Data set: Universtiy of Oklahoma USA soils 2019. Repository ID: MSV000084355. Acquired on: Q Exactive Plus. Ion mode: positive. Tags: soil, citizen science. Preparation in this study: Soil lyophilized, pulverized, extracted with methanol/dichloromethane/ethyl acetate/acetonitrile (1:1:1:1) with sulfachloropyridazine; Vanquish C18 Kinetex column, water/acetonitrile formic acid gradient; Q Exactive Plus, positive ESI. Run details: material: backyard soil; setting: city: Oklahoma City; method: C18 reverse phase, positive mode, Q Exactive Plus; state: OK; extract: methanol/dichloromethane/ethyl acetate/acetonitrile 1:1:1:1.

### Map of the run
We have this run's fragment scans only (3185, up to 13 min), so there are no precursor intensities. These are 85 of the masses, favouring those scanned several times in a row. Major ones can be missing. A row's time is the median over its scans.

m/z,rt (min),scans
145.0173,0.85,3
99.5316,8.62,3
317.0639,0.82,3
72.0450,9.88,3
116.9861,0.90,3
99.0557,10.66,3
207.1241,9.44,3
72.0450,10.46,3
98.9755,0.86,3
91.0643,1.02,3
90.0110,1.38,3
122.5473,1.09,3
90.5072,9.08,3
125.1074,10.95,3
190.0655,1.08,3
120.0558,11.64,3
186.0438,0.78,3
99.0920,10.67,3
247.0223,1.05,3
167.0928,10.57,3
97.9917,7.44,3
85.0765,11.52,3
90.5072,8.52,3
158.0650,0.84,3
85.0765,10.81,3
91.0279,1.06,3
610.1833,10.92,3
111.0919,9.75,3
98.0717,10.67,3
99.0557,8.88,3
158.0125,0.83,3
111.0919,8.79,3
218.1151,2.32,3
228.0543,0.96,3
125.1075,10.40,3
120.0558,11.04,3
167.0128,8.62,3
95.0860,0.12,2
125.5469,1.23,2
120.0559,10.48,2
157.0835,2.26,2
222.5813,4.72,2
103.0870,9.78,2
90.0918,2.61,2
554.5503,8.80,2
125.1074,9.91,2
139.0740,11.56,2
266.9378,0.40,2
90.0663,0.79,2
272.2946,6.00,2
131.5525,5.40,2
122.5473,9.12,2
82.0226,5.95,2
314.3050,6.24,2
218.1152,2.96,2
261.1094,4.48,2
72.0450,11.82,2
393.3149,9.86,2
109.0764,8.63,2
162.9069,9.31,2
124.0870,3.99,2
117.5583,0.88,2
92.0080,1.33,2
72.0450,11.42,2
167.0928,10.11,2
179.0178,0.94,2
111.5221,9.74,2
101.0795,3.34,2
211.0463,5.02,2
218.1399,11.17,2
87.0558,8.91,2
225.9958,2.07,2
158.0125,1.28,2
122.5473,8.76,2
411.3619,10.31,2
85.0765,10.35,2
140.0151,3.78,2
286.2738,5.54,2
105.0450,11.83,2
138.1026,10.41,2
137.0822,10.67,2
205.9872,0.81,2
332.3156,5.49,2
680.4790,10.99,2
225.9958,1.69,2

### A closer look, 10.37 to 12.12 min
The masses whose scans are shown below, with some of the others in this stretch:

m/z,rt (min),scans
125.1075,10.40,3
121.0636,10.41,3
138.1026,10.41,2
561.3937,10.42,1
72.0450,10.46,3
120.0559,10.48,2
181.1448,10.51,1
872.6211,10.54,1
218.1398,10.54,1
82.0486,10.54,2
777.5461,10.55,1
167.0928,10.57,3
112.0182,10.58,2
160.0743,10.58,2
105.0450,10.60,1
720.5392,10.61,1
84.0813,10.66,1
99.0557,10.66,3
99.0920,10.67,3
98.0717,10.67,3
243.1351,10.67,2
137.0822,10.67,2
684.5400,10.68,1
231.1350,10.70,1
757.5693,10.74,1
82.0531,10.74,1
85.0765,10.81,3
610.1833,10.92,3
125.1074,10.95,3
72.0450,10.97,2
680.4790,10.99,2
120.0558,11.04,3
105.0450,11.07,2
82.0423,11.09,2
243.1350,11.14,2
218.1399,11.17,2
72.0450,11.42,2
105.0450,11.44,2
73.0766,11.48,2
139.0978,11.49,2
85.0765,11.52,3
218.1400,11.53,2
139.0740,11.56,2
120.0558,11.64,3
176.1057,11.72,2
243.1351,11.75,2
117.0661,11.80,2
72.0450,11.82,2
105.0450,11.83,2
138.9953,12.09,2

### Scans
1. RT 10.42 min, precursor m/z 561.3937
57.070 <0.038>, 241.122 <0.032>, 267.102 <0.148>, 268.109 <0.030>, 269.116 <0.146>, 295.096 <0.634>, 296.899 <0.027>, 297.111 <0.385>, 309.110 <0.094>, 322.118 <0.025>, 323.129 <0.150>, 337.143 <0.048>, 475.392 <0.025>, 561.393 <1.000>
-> Best ion formula, uncertain: C37H53O4+.
Peak formulas, by exact mass: 57.070: C4H9+; 241.122: C16H17O2+; 267.102: C17H15O3+; 269.116: C17H17O3+; 295.096: C18H15O4+; 297.111: C18H17O4+; 323.129: C20H19O4+; 337.143: C21H21O4+; 561.393: C37H53O4+ precursor

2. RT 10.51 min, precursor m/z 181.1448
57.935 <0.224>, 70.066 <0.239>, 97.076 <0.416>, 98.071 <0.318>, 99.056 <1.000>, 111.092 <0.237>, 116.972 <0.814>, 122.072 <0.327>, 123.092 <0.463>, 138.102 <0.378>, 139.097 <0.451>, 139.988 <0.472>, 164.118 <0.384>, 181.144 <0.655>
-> Best ion formula, uncertain: C9H17N4+.
Peak formulas, by exact mass: 70.066: C4H8N+; 97.076: C5H9N2+; 98.071: C4H8N3+; 111.092: C6H11N2+; 122.072: C6H8N3+; 123.092: C7H11N2+; 138.102: C7H12N3+; 139.097: C6H11N4+; 164.118: C9H14N3+; 181.144: C9H17N4+ precursor

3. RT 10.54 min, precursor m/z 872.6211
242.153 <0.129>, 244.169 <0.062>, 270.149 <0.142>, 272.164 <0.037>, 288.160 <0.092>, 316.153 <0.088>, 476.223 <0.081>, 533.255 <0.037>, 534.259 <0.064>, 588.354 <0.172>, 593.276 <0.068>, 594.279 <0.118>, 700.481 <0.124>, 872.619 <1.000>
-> No formula scored well. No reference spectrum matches.

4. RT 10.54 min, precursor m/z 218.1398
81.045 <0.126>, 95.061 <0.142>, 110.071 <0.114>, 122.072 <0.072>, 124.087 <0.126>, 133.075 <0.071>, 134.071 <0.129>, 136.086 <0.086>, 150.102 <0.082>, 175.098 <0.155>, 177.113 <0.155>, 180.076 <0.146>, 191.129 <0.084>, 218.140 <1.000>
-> Best ion formula, uncertain: C11H16N5+.
Peak formulas, by exact mass: 81.045: C4H5N2+; 95.061: C5H7N2+; 110.071: C5H8N3+; 122.072: C6H8N3+; 124.087: C6H10N3+; 134.071: C7H8N3+; 150.102: C8H12N3+; 175.098: C9H11N4+; 191.129: C10H15N4+; 218.140: C11H16N5+ precursor

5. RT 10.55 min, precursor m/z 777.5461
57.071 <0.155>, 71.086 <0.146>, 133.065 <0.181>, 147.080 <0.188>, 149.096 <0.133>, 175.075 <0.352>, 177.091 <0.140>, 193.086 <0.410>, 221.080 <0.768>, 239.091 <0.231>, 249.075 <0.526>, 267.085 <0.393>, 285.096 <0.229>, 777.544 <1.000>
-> Small ions: 71.086 C5H11+, 57.071 C4H9+. No formula scored well. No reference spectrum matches.

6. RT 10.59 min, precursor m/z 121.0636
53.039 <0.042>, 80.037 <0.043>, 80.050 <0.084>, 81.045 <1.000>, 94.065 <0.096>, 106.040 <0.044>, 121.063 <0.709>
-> Small ions: 81.045 C4H5N2+, 80.050 C5H6N+. No formula scored well. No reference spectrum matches.

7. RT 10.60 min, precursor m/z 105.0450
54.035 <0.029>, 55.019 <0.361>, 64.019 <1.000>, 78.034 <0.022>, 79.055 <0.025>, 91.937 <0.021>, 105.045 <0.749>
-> Best ion formula, uncertain: C6H5N2+. A better scan would help confirm this.
Peak formulas, by exact mass: 64.019: C4H2N+; 105.045: C6H5N2+ precursor

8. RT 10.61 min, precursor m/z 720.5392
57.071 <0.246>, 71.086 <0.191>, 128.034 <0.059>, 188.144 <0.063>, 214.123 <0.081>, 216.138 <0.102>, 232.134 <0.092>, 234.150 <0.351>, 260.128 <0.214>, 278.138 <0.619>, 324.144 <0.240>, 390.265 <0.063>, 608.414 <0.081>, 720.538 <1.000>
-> Small ions: 128.034 C5H6NO3+, 71.086 C5H11+, 57.071 C4H9+. Ranked ion formulas (unconfirmed): C40H75NNaO8+, score 0.13. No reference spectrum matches.

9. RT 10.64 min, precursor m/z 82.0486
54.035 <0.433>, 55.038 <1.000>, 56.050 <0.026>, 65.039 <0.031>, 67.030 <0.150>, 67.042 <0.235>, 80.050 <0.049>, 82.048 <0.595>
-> Mass differences fit HCN to 55.038. No formula scored well. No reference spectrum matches.

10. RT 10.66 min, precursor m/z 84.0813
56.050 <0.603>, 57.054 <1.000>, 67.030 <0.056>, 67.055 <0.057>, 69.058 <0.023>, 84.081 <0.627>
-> Likely formula C5H9N ([M+H]+, ion C5H10N+).

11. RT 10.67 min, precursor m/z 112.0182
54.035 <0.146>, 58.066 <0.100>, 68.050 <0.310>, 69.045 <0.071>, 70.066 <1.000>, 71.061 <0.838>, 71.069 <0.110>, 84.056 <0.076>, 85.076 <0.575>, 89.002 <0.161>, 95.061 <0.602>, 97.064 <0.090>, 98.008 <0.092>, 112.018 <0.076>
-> No formula scored well. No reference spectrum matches.

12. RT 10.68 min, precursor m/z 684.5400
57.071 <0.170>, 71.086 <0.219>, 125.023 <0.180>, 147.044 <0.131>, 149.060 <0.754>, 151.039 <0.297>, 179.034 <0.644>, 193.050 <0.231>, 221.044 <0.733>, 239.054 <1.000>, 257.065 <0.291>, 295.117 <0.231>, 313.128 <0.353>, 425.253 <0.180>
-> Best ion formula, uncertain: C43H74NO3S+. Another ion of the same compound would help confirm this.

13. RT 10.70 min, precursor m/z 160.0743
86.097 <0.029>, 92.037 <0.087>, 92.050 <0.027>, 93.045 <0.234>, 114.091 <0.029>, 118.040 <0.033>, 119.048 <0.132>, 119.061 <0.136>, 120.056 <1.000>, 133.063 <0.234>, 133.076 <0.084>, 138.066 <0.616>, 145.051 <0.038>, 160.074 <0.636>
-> Mass differences fit HCN to 133.063. Small ions: 120.056 C6H6N3+, 119.061 C7H7N2+, 93.045 C5H5N2+. No formula scored well. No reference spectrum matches.

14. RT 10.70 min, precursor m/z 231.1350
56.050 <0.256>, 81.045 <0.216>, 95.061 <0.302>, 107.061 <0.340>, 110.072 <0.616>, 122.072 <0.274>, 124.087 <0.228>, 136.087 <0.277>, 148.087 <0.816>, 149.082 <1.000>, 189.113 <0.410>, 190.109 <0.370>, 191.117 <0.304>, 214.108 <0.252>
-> Mass differences fit NH3 to 214.108. Ranked ion formulas (unconfirmed): C11H15N6+, score 0.70. Under C11H15N6+: peaks explained: 214.108 C11H12N5+, 190.109 C9H12N5+, 149.082 C7H9N4+, 148.087 C8H10N3+, 136.087 C7H10N3+, 124.087 C6H10N3+, 122.072 C6H8N3+, 110.072 C5H8N3+, 107.061 C6H7N2+, 95.061 C5H7N2+, 81.045 C4H5N2+, 56.050 C3H6N+. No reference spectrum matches.

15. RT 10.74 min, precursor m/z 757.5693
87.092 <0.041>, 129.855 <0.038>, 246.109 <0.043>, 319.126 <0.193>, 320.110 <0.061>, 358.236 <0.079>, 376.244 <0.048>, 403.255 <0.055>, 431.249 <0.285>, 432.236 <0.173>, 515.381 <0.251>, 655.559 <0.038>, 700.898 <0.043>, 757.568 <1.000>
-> Small ions: 87.092 C4H11N2+. No formula scored well. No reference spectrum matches.

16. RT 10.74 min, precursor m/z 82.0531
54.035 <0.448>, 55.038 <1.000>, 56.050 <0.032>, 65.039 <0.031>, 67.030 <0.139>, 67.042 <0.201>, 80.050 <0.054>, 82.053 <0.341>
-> Small ions: 67.030 C3H3N2+, 54.035 C3H4N+. No formula scored well. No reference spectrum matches.

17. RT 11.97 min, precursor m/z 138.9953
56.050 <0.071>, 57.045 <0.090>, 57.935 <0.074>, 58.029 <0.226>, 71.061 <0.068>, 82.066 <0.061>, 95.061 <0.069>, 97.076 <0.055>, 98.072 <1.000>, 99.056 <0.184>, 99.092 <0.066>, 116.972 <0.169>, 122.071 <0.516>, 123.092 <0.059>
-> No formula scored well. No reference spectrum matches.

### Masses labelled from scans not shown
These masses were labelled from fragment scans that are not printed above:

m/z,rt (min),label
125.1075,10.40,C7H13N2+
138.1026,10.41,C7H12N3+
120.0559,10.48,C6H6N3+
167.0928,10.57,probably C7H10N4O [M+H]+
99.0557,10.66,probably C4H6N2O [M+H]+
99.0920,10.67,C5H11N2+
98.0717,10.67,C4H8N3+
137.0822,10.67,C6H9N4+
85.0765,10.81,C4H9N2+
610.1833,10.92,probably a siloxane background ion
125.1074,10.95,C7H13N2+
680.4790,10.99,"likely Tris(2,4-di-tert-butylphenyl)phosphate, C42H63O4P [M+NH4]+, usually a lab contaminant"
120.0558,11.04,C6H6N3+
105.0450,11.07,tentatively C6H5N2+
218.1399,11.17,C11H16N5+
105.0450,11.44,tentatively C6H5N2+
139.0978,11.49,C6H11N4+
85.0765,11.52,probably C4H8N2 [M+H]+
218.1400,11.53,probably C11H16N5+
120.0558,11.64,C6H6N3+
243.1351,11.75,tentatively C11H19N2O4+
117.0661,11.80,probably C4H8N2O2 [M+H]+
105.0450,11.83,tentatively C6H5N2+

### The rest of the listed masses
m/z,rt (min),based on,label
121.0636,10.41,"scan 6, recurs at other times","no label (perhaps background, or a peak's tail)"
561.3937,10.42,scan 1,tentatively C37H53O4+
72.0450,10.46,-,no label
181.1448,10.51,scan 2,tentatively C9H17N4+
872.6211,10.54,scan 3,no label
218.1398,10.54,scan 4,tentatively C11H16N5+
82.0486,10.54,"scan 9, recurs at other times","no label (perhaps background, or a peak's tail)"
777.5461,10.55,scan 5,no label
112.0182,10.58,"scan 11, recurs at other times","no label (perhaps background, or a peak's tail)"
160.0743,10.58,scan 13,no label
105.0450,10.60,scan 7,tentatively C6H5N2+
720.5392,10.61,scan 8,no label
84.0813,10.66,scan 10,probably C5H9N [M+H]+
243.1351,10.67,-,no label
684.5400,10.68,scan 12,tentatively C43H74NO3S+
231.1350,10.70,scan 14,no label
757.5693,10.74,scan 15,no label
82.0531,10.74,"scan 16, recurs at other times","no label (perhaps background, or a peak's tail)"
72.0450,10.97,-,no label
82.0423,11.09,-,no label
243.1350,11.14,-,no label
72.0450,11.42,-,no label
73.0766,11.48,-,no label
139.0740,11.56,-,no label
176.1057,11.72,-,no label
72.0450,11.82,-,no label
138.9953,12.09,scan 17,no label